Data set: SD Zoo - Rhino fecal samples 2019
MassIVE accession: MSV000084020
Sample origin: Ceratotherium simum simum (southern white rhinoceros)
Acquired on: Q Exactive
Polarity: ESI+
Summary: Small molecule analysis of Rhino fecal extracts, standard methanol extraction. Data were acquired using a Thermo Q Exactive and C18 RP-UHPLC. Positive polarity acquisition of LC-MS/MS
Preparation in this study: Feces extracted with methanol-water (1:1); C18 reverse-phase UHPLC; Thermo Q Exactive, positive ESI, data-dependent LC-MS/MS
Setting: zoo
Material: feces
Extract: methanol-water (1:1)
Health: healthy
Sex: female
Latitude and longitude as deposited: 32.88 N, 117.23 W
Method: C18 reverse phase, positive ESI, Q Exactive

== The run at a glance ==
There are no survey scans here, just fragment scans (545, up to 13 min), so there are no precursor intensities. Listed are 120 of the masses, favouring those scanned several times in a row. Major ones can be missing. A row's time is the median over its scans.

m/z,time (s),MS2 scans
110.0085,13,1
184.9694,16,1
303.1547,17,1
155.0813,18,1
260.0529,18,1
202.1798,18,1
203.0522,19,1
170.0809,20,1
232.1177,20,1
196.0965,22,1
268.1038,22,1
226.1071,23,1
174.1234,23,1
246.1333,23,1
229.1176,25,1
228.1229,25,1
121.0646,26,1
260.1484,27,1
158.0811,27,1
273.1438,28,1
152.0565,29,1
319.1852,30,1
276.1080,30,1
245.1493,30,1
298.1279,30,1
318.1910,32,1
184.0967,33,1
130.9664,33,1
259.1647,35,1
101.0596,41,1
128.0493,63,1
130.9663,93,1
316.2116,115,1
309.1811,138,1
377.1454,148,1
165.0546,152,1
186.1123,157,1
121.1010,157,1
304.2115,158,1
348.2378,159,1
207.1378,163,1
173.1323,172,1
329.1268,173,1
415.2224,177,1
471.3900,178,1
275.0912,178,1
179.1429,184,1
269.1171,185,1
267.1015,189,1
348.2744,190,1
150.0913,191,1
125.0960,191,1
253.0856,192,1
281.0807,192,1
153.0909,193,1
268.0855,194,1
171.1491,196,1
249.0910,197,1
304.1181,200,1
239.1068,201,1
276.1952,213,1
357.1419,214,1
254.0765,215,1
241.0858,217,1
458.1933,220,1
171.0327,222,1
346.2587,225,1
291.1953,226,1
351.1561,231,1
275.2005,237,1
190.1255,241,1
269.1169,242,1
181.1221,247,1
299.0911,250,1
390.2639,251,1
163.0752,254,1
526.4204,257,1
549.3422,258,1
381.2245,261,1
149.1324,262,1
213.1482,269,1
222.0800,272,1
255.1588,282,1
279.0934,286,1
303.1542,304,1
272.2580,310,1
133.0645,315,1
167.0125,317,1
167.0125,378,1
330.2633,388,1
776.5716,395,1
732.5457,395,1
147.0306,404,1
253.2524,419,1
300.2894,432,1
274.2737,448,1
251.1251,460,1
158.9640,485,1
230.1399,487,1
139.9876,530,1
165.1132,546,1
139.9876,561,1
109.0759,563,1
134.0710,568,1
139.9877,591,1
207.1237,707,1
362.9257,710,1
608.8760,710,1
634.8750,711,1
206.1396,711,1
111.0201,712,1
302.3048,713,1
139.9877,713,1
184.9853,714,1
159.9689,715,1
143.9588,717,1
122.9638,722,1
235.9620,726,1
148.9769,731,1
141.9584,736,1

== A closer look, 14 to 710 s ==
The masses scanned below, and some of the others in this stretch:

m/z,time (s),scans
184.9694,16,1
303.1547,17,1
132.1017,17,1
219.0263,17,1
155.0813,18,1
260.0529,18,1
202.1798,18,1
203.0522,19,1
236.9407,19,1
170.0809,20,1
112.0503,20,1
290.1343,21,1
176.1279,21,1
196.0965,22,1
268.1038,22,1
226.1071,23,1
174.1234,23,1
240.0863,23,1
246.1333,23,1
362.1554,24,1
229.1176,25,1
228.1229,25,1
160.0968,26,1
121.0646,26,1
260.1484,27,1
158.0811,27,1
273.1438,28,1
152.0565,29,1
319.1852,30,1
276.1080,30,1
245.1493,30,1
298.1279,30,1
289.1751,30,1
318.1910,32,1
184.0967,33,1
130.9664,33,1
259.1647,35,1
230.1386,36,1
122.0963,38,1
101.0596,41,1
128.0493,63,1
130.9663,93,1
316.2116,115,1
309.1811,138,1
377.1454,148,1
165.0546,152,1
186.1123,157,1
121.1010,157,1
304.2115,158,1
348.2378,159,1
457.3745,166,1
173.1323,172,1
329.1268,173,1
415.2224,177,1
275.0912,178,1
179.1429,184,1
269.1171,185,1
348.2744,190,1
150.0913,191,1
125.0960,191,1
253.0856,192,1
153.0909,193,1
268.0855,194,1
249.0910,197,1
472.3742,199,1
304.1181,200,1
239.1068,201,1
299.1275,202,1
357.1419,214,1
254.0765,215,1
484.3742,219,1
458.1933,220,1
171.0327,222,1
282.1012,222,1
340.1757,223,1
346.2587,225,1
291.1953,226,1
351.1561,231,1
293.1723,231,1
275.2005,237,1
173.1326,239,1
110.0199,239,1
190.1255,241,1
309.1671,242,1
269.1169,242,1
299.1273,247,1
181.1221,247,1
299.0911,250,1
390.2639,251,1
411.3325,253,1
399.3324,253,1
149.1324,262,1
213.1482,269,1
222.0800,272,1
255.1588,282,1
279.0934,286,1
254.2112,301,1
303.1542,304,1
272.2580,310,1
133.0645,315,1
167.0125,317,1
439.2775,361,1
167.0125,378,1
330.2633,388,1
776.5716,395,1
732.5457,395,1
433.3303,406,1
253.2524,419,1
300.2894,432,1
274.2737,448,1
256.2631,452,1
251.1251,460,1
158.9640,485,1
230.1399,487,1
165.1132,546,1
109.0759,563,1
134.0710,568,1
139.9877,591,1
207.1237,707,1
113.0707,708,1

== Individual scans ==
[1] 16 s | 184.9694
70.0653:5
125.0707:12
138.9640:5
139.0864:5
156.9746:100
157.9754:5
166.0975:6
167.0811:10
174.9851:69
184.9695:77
Reads as inorganic or metal-containing ion. A better scan would help confirm this. (p = 0.78)

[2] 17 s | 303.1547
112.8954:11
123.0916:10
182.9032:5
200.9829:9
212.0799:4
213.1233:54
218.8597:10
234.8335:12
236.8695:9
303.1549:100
Ion formula probably C13H23N2O6+. A better scan would help confirm this. (p = 0.72).
Fragment ions: 123.0916 C7H11N2+ (loss of C6H12O6); 213.1233 C10H17N2O3+ (loss of C3H6O3); 303.1549 C13H23N2O6+ precursor
Ranked candidates for C13H22N2O6 [M+H]+: Palythinol, COC1=C(NC(C)CO)CC(O)(CO)CC1=NCC(=O)O: 0.10; COC1=C(NCCO)CC(O)(CO)CC1=[N+](C)CC(=O)[O-]: 0.04; not listed: 0.86

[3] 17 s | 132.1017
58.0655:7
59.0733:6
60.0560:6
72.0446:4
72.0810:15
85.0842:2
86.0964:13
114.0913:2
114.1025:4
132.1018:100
C6H14NO2+; most likely C6H13NO2 as [M+H]+. No structure assigned. (p = 0.80).
Fragment ions: 58.0655 C3H8N+ (loss of C3H6O2); 72.0446 C3H6NO+ (loss of C3H8O); 72.0810 C4H10N+ (loss of C2H4O2); 86.0964 C5H12N+ (loss of CH2O2); 114.0913 C6H12NO+ (loss of H2O); 132.1018 C6H14NO2+ precursor

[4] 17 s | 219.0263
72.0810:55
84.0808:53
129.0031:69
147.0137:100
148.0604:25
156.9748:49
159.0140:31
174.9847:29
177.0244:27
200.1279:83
No confident formula. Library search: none.

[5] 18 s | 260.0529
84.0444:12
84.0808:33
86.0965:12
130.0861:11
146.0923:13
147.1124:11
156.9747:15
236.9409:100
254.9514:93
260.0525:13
Ion formula probably C8H15KNO6+. This ion alone may not settle the call.

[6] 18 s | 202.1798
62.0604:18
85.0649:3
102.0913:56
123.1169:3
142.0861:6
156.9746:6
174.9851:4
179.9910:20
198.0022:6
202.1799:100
[M+H]+ of C11H23NO2; probably 4-Hydroxy-1-(2-hydroxyethyl)-2,2,6,6-tetramethylpiperidine, CC1(C)CC(O)CC(C)(C)N1CCO or a near isomer. (p = 0.71).
Fragment ions: 62.0604 C2H8NO+ (loss of C9H16O); 85.0649 C5H9O+ (loss of C6H15NO); 102.0913 C5H12NO+ (loss of C6H12O); 123.1169 C9H15+; 202.1799 C11H24NO2+ precursor
Ranked candidates for C11H23NO2 [M+H]+: 4-Hydroxy-1-(2-hydroxyethyl)-2,2,6,6-tetramethylpiperidine, CC1(C)CC(O)CC(C)(C)N1CCO: 0.44; 1-(2-hydroxyethyl)-2,2,5,5-tetramethylpiperidin-4-ol, CC1(C)CN(CCO)C(C)(C)CC1O: 0.07; 2,2-diethyl-1-hydroxy-6,6-dimethylpiperidin-4-ol, CCC1(CC)CC(O)CC(C)(C)N1O: 0.03; 1-hydroxy-2,2,6-trimethyl-6-propylpiperidin-4-ol, CCCC1(C)CC(O)CC(C)(C)N1O: 0.03; not listed: 0.43

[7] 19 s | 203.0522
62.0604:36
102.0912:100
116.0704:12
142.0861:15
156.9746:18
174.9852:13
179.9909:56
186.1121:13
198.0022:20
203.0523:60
Ion formula probably C6H12NaO6+. A better scan would help confirm this.

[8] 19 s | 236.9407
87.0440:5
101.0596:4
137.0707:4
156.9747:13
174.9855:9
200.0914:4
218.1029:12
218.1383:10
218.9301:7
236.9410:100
Reads as inorganic or metal-containing ion. A better scan would help confirm this. (p = 0.78)

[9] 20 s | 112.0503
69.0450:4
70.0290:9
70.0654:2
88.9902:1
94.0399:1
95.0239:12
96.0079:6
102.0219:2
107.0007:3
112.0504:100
C4H6N3O+; most likely C4H5N3O as [M+H]+. No structure assigned. (p = 0.99). Class: Diazines.
Fragment ions: 69.0450 C3H5N2+ (loss of HNCO); 70.0290 C3H4NO+ (loss of CH2N2); 94.0399 C4H4N3+ (loss of H2O); 95.0239 C4H3N2O+ (loss of NH3); 112.0504 C4H6N3O+ precursor
Ranked candidates for C4H5N3O [M+H]+: Cytosine, N=c1ccnc(O)[nH]1: 0.38; Isocytosine, Nc1nc(=O)cc[nH]1: 0.13; 1,3-dihydro-1,3,5-triazepin-2-one, O=C1NC=CN=CN1: 0.05; not listed: 0.44

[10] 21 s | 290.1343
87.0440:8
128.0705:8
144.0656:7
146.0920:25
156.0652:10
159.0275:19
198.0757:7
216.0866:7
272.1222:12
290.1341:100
Ion formula probably C11H20N3O6+. The call may need more than this one scan. (p = 0.67).
Fragment ions: 87.0440 C4H7O2+; 128.0705 C6H10NO2+ (loss of C5H10N2O4); 144.0656 C6H10NO3+ (loss of C5H10N2O3); 146.0920 C5H12N3O2+ (loss of C6H8O4); 156.0652 C7H10NO3+ (loss of C4H10N2O3); 159.0275 C4H5N3O4+•; 198.0757 C9H12NO4+ (loss of C2H8N2O2); 216.0866 C9H14NO5+ (loss of C2H6N2O); 290.1341 C11H20N3O6+ precursor

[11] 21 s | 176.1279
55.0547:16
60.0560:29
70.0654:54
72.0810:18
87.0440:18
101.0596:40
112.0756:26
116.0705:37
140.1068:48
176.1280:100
[M+H]+ of C8H17NO3; best candidate, uncertain: 5-(2-hydroxypropylamino)pentanoic acid, CC(O)CNCCCCC(=O)O. (p = 0.60).
Fragment ions: 55.0547 C4H7+ (loss of C4H11NO3); 70.0654 C4H8N+ (loss of C4H10O3); 72.0810 C4H10N+ (loss of C4H8O3); 87.0440 C4H7O2+ (loss of C4H11NO); 101.0596 C5H9O2+ (loss of C3H9NO); 112.0756 C6H10NO+; 116.0705 C5H10NO2+ (loss of C3H8O); 140.1068 C8H14NO+ (loss of 2 H2O); 176.1280 C8H18NO3+ precursor
Ranked candidates for C8H17NO3 [M+H]+: 5-(2-hydroxypropylamino)pentanoic acid, CC(O)CNCCCCC(=O)O: 0.60; 5-(3-hydroxypropylamino)pentanoic acid, O=C(O)CCCCNCCCO: 0.09; not listed: 0.31

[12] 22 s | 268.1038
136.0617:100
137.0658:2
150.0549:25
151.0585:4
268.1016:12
Likely Adenosine, Nc1ncnc2c1ncn2C1OC(CO)C(O)C1O (C10H13N5O4, [M+H]+). (p = 0.76).
Fragment ions: 136.0617 C5H6N5+ protonated adenine; 150.0549 C8H8NO2+ (loss of C2H6N4O2); 268.1016 C10H14N5O4+ precursor
Ranked candidates for C10H13N5O4 [M+H]+: Adenosine, Nc1ncnc2c1ncn2C1OC(CO)C(O)C1O: 0.76; not listed: 0.24

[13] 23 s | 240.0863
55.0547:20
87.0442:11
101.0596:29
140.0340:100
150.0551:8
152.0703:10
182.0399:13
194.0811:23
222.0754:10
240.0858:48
C11H14NO5+; most likely C11H13NO5 as [M+H]+. No structure assigned. (p = 0.88).
Fragment ions: 55.0547 C4H7+ (loss of C7H7NO5); 87.0442 C4H7O2+ (loss of C7H7NO3); 101.0596 C5H9O2+ (loss of C6H5NO3); 140.0340 C6H6NO3+ (loss of C5H8O2); 150.0551 C8H8NO2+ (loss of C3H6O3); 152.0703 C8H10NO2+ (loss of C3H4O3); 194.0811 C10H12NO3+ (loss of CH2O2); 222.0754 C11H12NO4+ (loss of H2O); 240.0858 C11H14NO5+ precursor

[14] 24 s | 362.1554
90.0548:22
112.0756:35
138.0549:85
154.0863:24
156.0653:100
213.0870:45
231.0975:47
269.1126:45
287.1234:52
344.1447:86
C14H24N3O8+; most likely C14H23N3O8 as [M+H]+. No structure assigned. (p = 0.97).
Fragment ions: 90.0548 C3H8NO2+; 112.0756 C6H10NO+; 138.0549 C7H8NO2+; 154.0863 C8H12NO2+; 156.0653 C7H10NO3+; 213.0870 C9H13N2O4+ (loss of C5H11NO4); 231.0975 C9H15N2O5+ (loss of C5H9NO3); 269.1126 C12H17N2O5+ (loss of C2H7NO3); 287.1234 C12H19N2O6+ (loss of C2H5NO2); 344.1447 C14H22N3O7+ (loss of H2O)

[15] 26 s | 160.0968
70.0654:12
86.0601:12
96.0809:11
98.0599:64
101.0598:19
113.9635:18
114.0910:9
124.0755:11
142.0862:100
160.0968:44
Ion formula C7H14NO3+; adduct and structure open. (p = 1.00).
Fragment ions: 70.0654 C4H8N+ (loss of C3H6O3); 86.0601 C4H8NO+ (loss of C3H6O2); 96.0809 C6H10N+ (loss of CH2O2 + H2O); 98.0599 C5H8NO+ (loss of C2H6O2); 101.0598 C5H9O2+ (loss of C2H5NO); 114.0910 C6H12NO+ (loss of CH2O2); 124.0755 C7H10NO+ (loss of 2 H2O); 142.0862 C7H12NO2+ (loss of H2O); 160.0968 C7H14NO3+ precursor

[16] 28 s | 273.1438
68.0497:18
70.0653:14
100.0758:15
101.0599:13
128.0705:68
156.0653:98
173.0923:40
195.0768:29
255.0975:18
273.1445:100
Ion formula probably C12H21N2O5+. (p = 0.83).
Fragment ions: 68.0497 C4H6N+; 70.0653 C4H8N+; 100.0758 C5H10NO+ (loss of C7H11NO4); 101.0599 C5H9O2+ (loss of C7H12N2O3); 128.0705 C6H10NO2+ (loss of C6H11NO3); 156.0653 C7H10NO3+ (loss of C5H11NO2); 173.0923 C7H13N2O3+ (loss of C5H8O2); 195.0768 C9H11N2O3+; 273.1445 C12H21N2O5+ precursor

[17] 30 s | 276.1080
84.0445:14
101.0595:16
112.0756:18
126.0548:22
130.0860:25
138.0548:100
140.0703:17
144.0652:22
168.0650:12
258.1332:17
Ion formula C11H18NO7+; adduct and structure open. (p = 0.92).
Fragment ions: 84.0445 C4H6NO+ (loss of C7H12O6); 101.0595 C5H9O2+ (loss of C6H9NO5); 112.0756 C6H10NO+ (loss of C5H8O6); 126.0548 C6H8NO2+ (loss of C5H10O5); 130.0860 C6H12NO2+ (loss of C5H6O5); 138.0548 C7H8NO2+ (loss of C4H10O5); 140.0703 C7H10NO2+ (loss of C4H8O5); 144.0652 C6H10NO3+ (loss of C5H8O4); 168.0650 C8H10NO3+ (loss of C3H8O4)
Ranked candidates: CC(O)=NC1C2OCC(O2)C(O)C1OC(C)C(=O)O as [M+H]+: 0.21; N-Acetylmuramic Acid, CC(=O)NC1C(O)OC(CO)C(O)C1OC(C)C(=O)O as [M+H-H2O]+: 0.20; C=CC(=O)N(C(C)=O)C1C(O)OC(CO)C(O)C1O as [M+H]+: 0.16; not listed: 0.43

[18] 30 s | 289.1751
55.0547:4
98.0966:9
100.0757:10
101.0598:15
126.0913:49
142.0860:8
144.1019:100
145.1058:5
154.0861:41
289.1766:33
C13H25N2O5+; most likely C13H24N2O5 as [M+H]+. No structure assigned. (p = 0.93).
Fragment ions: 55.0547 C4H7+; 98.0966 C6H12N+ (loss of C7H13NO5); 100.0757 C5H10NO+ (loss of C8H15NO4); 101.0598 C5H9O2+ (loss of C8H16N2O3); 126.0913 C7H12NO+ (loss of C6H13NO4); 142.0860 C7H12NO2+ (loss of C6H13NO3); 144.1019 C7H14NO2+ (loss of C6H11NO3); 154.0861 C8H12NO2+ (loss of C5H13NO3); 289.1766 C13H25N2O5+ precursor

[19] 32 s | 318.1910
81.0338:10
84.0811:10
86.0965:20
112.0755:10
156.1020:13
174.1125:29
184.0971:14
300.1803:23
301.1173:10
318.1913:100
Ion formula probably C15H28NO6+. (p = 0.70).
Fragment ions: 81.0338 C5H5O+; 84.0811 C5H10N+; 86.0965 C5H12N+; 112.0755 C6H10NO+; 156.1020 C8H14NO2+ (loss of C7H14O4); 174.1125 C8H16NO3+ (loss of C7H12O3); 184.0971 C9H14NO3+ (loss of C6H14O3); 300.1803 C15H26NO5+ (loss of H2O); 318.1913 C15H28NO6+ precursor

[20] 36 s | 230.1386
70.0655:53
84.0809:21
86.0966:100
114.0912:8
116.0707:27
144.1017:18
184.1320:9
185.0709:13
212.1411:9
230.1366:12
C11H20NO4+; most likely C11H19NO4 as [M+H]+. No structure assigned. (p = 0.73).
Fragment ions: 70.0655 C4H8N+ (loss of C7H12O4); 84.0809 C5H10N+ (loss of C6H10O4); 86.0966 C5H12N+ (loss of C6H8O4); 114.0912 C6H12NO+ (loss of C5H8O3); 116.0707 C5H10NO2+ (loss of C6H10O2); 144.1017 C7H14NO2+ (loss of C4H6O2); 230.1366 C11H20NO4+ precursor

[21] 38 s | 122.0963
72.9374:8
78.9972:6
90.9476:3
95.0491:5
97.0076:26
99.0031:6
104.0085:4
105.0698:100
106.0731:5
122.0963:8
Ion formula C8H12N+; adduct and structure open. (p = 1.00).
Fragment ions: 105.0698 C8H9+ (loss of NH3); 122.0963 C8H12N+ precursor

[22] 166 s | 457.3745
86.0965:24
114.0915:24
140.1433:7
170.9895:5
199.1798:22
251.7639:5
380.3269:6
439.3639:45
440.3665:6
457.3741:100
Formula only (level 4): C24H48N4O4, [M+H]+.
Fragment ions: 86.0965 C5H12N+; 114.0915 C6H12NO+; 140.1433 C9H18N+; 199.1798 C11H23N2O+; 380.3269 C22H42N3O2+ (loss of C2H7NO2); 439.3639 C24H47N4O3+ (loss of H2O); 457.3741 C24H49N4O4+ precursor

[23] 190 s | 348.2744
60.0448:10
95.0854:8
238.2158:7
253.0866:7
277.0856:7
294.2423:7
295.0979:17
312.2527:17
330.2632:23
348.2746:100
C18H38NO5+; most likely C18H37NO5 as [M+H]+. No structure assigned. (p = 0.97).
Fragment ions: 60.0448 C2H6NO+; 95.0854 C7H11+; 238.2158 C15H28NO+; 294.2423 C18H32NO2+ (loss of 3 H2O); 312.2527 C18H34NO3+ (loss of 2 H2O); 330.2632 C18H36NO4+ (loss of H2O); 348.2746 C18H38NO5+ precursor
Ranked candidates for C18H37NO5 [M+H]+: OCCCCCCCCCCCCC(O)C1NC(CO)C(O)C1O: 0.18; Broussonetine M, OCCCC(O)CCCCCCCCCC1NC(CO)C(O)C1O: 0.13; OCCCCC(O)CCCCCCCCC1NC(CO)C(O)C1O: 0.08; not listed: 0.61

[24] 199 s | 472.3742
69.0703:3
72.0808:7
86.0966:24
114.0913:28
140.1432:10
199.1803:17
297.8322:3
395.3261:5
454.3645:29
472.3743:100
C25H50N3O5+ fits the precursor's mass; [M+H]+ of C25H49N3O5. Structure not assigned.
Fragment ions: 69.0703 C5H9+; 72.0808 C4H10N+; 86.0966 C5H12N+; 114.0913 C6H12NO+; 140.1432 C9H18N+; 199.1803 C11H23N2O+; 395.3261 C23H43N2O3+ (loss of C2H7NO2); 454.3645 C25H48N3O4+ (loss of H2O); 472.3743 C25H50N3O5+ precursor

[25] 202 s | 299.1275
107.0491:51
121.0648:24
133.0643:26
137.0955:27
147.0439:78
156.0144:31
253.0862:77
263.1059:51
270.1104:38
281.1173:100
C18H19O4+; most likely C18H18O4 as [M+H]+. No structure assigned. (p = 0.98).
Fragment ions: 107.0491 C7H7O+ (loss of C11H12O3); 121.0648 C8H9O+ (loss of C10H10O3); 133.0643 C9H9O+ (loss of C9H10O3); 137.0955 C9H13O+ (loss of C9H6O3); 147.0439 C9H7O2+ (loss of C9H12O2); 253.0862 C16H13O3+ (loss of C2H6O); 263.1059 C18H15O2+ (loss of 2 H2O); 281.1173 C18H17O3+ (loss of H2O)
Ranked candidates for C18H18O4 [M+H]+: Enterolactone, O=C1OCC(Cc2cccc(O)c2)C1Cc1cccc(O)c1: 0.22; not listed: 0.78

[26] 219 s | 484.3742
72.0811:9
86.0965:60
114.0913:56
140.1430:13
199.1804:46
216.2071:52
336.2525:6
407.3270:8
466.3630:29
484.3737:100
Ion formula probably C26H50N3O5+. (p = 0.51).
Fragment ions: 72.0811 C4H10N+; 86.0965 C5H12N+; 114.0913 C6H12NO+; 140.1430 C9H18N+; 199.1804 C11H23N2O+; 216.2071 C11H26N3O+; 336.2525 C20H34NO3+ (loss of C6H16N2O2); 407.3270 C24H43N2O3+ (loss of C2H7NO2); 466.3630 C26H48N3O4+ (loss of H2O); 484.3737 C26H50N3O5+ precursor

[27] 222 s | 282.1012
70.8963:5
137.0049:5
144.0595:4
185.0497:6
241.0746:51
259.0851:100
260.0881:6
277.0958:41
Reads as metal adduct ion. (p = 0.75)

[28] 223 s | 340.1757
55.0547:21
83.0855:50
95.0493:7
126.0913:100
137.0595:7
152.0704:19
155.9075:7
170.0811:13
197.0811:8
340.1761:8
Ion formula probably C17H26NO6+. (p = 0.86).
Fragment ions: 55.0547 C4H7+; 83.0855 C6H11+; 95.0493 C6H7O+; 126.0913 C7H12NO+; 137.0595 C8H9O2+; 152.0704 C8H10NO2+ (loss of C9H16O4); 170.0811 C8H12NO3+ (loss of C9H14O3); 197.0811 C10H13O4+ (loss of C7H13NO2); 340.1761 C17H26NO6+ precursor

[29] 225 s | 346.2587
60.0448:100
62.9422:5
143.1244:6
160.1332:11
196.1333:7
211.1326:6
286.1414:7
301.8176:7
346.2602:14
Ion formula probably C18H36NO5+. A better scan would help confirm this. (p = 0.75).
Fragment ions: 60.0448 C2H6NO+; 160.1332 C8H18NO2+ (loss of C10H18O3); 346.2602 C18H36NO5+ precursor

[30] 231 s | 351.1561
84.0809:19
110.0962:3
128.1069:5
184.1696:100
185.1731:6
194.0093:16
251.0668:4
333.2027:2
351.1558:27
C18H27N2OS2+; most likely C18H26N2OS2 as [M+H]+. No structure assigned. (p = 0.92).
Fragment ions: 84.0809 C5H10N+; 128.1069 C7H14NO+; 184.1696 C11H22NO+ (loss of C7H5NS2); 194.0093 C9H8NS2+ (loss of C9H19NO); 351.1558 C18H27N2OS2+ precursor
Ranked candidates for C18H26N2OS2 [M+H]+: CC1(C)CC(O)CC(C)(C)N1CCSc1nc2ccccc2s1 (in silico): 0.21; not listed: 0.79

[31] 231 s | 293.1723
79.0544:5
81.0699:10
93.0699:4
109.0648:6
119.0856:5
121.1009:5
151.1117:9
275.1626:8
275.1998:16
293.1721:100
C15H26NaO4+; most likely C15H26O4 as [M+Na]+. No structure assigned. (p = 0.72).
Fragment ions: 79.0544 C6H7+; 81.0699 C6H9+; 93.0699 C7H9+; 109.0648 C7H9O+ (loss of C8H17NaO3); 119.0856 C9H11+; 121.1009 C9H13+ (loss of C6H13NaO4); 151.1117 C10H15O+ (loss of C5H11NaO3); 275.1626 C15H24NaO3+ (loss of H2O); 293.1721 C15H26NaO4+ precursor

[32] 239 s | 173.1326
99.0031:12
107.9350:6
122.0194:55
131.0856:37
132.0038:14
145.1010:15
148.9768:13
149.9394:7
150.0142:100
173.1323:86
Ion formula C13H17+; adduct and structure open. A better scan would help confirm this. Some main peaks are unassigned, so the spectrum may be mixed.

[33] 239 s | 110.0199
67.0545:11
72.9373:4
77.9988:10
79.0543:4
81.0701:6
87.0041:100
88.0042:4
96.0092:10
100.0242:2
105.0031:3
No confident formula. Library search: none.

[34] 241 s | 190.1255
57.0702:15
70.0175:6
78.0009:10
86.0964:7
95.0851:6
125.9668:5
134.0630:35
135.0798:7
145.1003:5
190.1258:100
C9H20NOS+; most likely C9H19NOS as [M+H]+. No structure assigned. (p = 0.86).
Fragment ions: 57.0702 C4H9+ (loss of C5H11NOS); 78.0009 CH4NOS+ (loss of C8H16); 86.0964 C5H12N+ (loss of C4H8OS); 95.0851 C7H11+; 134.0630 C5H12NOS+ (loss of C4H8); 190.1258 C9H20NOS+ precursor

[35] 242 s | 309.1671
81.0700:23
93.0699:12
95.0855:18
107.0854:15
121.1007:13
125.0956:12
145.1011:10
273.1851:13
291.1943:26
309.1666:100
Ion formula probably C15H26NaO5+. This ion alone may not settle the call. (p = 0.87).
Fragment ions: 81.0700 C6H9+; 93.0699 C7H9+; 95.0855 C7H11+; 107.0854 C8H11+; 121.1007 C9H13+ (loss of C6H13NaO5); 125.0956 C8H13O+ (loss of C7H13NaO4); 145.1011 C11H13+; 309.1666 C15H26NaO5+ precursor

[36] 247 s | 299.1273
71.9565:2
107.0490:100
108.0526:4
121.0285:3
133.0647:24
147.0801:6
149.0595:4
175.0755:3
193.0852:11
C18H19O4+; most likely C18H18O4 as [M+H]+. No structure assigned. (p = 0.98).
Fragment ions: 107.0490 C7H7O+ (loss of C11H12O3); 133.0647 C9H9O+ (loss of C9H10O3); 147.0801 C10H11O+ (loss of C8H8O3); 193.0852 C11H13O3+ (loss of C7H6O)

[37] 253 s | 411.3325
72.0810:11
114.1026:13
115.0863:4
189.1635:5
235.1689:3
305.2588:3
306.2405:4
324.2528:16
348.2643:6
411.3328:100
C22H43N4O3+; most likely C22H42N4O3 as [M+H]+. No structure assigned. (p = 0.72).
Fragment ions: 72.0810 C4H10N+; 114.1026 C5H12N3+; 115.0863 C5H11N2O+; 189.1635 C14H21+; 235.1689 C15H23O2+ (loss of C7H20N4O); 305.2588 C19H33N2O+ (loss of C3H10N2O2); 306.2405 C17H30N4O+•; 324.2528 C19H34NO3+ (loss of C3H9N3); 348.2643 C20H34N3O2+; 411.3328 C22H43N4O3+ precursor

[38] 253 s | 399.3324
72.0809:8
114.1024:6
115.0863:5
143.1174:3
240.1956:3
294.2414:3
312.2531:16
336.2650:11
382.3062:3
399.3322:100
C21H43N4O3+; most likely C21H42N4O3 as [M+H]+. No structure assigned. (p = 0.88).
Fragment ions: 72.0809 C4H10N+; 114.1024 C5H12N3+; 115.0863 C5H11N2O+; 143.1174 C7H15N2O+; 240.1956 C14H26NO2+ (loss of C7H17N3O); 294.2414 C16H30N4O+•; 312.2531 C18H34NO3+ (loss of C3H9N3); 336.2650 C19H34N3O2+; 382.3062 C21H40N3O3+ (loss of NH3); 399.3322 C21H43N4O3+ precursor

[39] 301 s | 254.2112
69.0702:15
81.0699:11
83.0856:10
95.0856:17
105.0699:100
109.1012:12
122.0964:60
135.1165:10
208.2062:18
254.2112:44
Ion formula C15H28NO2+; adduct and structure open. (p = 1.00).
Fragment ions: 69.0702 C5H9+ (loss of C10H19NO2); 81.0699 C6H9+ (loss of C9H19NO2); 83.0856 C6H11+ (loss of C9H17NO2); 95.0856 C7H11+ (loss of C8H17NO2); 105.0699 C8H9+; 109.1012 C8H13+ (loss of C7H15NO2); 122.0964 C8H12N+ (loss of C7H16O2); 135.1165 C10H15+ (loss of C5H13NO2); 208.2062 C14H26N+ (loss of CH2O2); 254.2112 C15H28NO2+ precursor

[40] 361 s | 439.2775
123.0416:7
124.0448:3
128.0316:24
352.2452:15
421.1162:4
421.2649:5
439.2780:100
C21H40N2NaO6+; most likely C21H40N2O6 as [M+Na]+. No structure assigned. (p = 0.95). Class: Carboxylic acids and derivatives.
Fragment ions: 123.0416 C5H8NaO2+; 128.0316 C3H7NNaO3+; 352.2452 C18H35NNaO4+ (loss of C3H5NO2); 439.2780 C21H40N2NaO6+ precursor
Ranked candidates for C21H40N2O6 [M+Na]+: CCCCCCCCCCCCCC(O)CC(=O)NCC(=O)NC(CO)C(=O)O (in silico): 0.07; CC(C)CCCCCCCCCCC(O)CC(=O)NCC(=O)NC(CO)C(=O)O (in silico): 0.05; not listed: 0.88

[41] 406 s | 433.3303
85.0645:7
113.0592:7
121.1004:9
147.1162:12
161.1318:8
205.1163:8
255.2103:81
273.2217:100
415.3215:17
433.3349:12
Ion formula C27H45O4+; adduct and structure open. (p = 1.00).
Fragment ions: 85.0645 C5H9O+; 113.0592 C6H9O2+; 121.1004 C9H13+; 147.1162 C11H15+; 161.1318 C12H17+; 255.2103 C19H27+ (loss of C8H18O4); 273.2217 C19H29O+ (loss of C8H16O3); 415.3215 C27H43O3+ (loss of H2O); 433.3349 C27H45O4+ precursor

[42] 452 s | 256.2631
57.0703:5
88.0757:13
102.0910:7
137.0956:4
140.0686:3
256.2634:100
C16H34NO+; most likely C16H33NO as [M+H]+. No structure assigned. (p = 0.92).
Fragment ions: 57.0703 C4H9+ (loss of C12H25NO); 88.0757 C4H10NO+ (loss of C12H24); 102.0910 C5H12NO+ (loss of C11H22); 256.2634 C16H34NO+ precursor

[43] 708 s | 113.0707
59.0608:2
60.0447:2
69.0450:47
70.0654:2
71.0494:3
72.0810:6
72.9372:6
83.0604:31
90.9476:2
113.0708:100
C5H9N2O+; most likely C5H8N2O as [M+H]+. No structure assigned. (p = 0.89).
Fragment ions: 59.0608 C2H7N2+ (loss of C3H2O); 60.0447 C2H6NO+ (loss of C3H3N); 69.0450 C3H5N2+ (loss of C2H4O); 70.0654 C4H8N+ (loss of HNCO); 83.0604 C4H7N2+ (loss of CH2O); 113.0708 C5H9N2O+ precursor
Ranked candidates for C5H8N2O [M+H]+: OCCn1ccnc1: 0.17; not listed: 0.83

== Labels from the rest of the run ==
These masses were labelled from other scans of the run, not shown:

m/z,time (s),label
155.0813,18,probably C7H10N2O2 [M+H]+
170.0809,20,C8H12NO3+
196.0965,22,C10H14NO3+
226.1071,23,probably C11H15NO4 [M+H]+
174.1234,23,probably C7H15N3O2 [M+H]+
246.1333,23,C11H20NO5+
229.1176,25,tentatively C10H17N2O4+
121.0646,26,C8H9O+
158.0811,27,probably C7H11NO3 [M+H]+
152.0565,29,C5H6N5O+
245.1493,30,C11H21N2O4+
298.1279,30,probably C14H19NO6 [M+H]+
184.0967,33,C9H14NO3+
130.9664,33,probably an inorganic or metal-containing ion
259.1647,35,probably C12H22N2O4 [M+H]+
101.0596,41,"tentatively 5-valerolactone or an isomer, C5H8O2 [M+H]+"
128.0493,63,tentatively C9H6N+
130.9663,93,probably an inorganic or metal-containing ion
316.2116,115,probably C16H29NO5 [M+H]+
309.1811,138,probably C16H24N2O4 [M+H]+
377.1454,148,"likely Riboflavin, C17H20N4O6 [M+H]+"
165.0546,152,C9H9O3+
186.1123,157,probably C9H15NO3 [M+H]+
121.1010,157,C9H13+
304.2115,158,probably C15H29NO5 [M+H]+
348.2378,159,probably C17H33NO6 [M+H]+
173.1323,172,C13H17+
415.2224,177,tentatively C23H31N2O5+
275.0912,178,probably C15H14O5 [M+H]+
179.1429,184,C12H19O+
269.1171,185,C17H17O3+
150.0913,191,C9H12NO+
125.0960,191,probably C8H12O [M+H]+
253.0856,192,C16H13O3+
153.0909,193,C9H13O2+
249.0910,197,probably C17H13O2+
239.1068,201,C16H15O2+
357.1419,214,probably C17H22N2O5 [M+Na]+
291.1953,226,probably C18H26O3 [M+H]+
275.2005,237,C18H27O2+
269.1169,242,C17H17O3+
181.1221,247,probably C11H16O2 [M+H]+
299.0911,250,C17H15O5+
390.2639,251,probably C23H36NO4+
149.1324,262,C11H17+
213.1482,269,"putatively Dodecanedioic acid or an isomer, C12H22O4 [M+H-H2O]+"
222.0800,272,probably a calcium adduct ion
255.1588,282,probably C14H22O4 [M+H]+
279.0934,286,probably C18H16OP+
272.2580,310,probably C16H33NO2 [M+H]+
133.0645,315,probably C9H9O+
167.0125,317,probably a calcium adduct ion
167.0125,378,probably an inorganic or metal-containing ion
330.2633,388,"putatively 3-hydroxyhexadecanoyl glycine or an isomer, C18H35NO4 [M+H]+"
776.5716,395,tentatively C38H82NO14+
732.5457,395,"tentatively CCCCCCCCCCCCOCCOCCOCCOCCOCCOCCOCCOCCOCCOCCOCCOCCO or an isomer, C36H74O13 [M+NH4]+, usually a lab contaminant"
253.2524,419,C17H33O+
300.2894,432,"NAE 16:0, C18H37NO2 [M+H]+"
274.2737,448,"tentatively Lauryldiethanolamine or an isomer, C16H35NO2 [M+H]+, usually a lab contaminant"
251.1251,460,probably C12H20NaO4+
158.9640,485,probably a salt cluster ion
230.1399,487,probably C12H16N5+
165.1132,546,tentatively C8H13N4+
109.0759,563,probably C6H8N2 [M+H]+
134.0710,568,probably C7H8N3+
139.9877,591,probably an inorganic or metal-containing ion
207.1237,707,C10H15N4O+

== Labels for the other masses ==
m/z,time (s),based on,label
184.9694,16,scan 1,probably an inorganic or metal-containing ion
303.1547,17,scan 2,tentatively C13H23N2O6+
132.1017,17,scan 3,probably C6H13NO2 [M+H]+
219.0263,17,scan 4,unassigned
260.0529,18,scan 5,tentatively C8H15KNO6+
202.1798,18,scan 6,"likely 4-Hydroxy-1-(2-hydroxyethyl)-2,2,6,6-tetramethylpiperidine or an isomer, C11H23NO2 [M+H]+, usually a lab contaminant"
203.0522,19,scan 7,tentatively C6H12NaO6+
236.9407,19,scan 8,probably an inorganic or metal-containing ion
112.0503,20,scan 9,probably C4H5N3O [M+H]+
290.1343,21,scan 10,tentatively C11H20N3O6+
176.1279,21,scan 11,"tentatively 5-(2-hydroxypropylamino)pentanoic acid, C8H17NO3 [M+H]+"
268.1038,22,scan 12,"likely Adenosine, C10H13N5O4 [M+H]+"
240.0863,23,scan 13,probably C11H13NO5 [M+H]+
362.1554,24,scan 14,probably C14H23N3O8 [M+H]+
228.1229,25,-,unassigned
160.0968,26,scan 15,C7H14NO3+
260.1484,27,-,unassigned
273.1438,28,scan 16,tentatively C12H21N2O5+
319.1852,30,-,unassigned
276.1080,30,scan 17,C11H18NO7+
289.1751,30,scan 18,probably C13H24N2O5 [M+H]+
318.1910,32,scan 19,tentatively C15H28NO6+
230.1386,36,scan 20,probably C11H19NO4 [M+H]+
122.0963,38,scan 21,C8H12N+
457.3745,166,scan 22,probably C24H48N4O4 [M+H]+
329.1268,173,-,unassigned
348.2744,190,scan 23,probably C18H37NO5 [M+H]+
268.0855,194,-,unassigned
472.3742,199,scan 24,probably C25H49N3O5 [M+H]+
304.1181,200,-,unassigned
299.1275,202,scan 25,probably C18H18O4 [M+H]+
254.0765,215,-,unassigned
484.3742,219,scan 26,tentatively C26H50N3O5+
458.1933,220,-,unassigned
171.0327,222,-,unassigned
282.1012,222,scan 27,probably a metal adduct ion
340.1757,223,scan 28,tentatively C17H26NO6+
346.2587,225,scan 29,tentatively C18H36NO5+
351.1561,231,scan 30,probably C18H26N2OS2 [M+H]+
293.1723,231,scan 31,probably C15H26O4 [M+Na]+
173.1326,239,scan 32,probably C13H17+ (the spectrum may be mixed)
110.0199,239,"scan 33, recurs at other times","unassigned (perhaps background, or a peak's tail)"
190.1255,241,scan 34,probably C9H19NOS [M+H]+
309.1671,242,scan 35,tentatively C15H26NaO5+
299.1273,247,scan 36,probably C18H18O4 [M+H]+
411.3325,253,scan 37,probably C22H42N4O3 [M+H]+
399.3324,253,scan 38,probably C21H42N4O3 [M+H]+
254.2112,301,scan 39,C15H28NO2+
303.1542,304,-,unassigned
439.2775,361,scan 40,probably C21H40N2O6 [M+Na]+
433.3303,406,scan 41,C27H45O4+
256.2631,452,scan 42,probably C16H33NO [M+H]+
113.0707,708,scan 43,probably C5H8N2O [M+H]+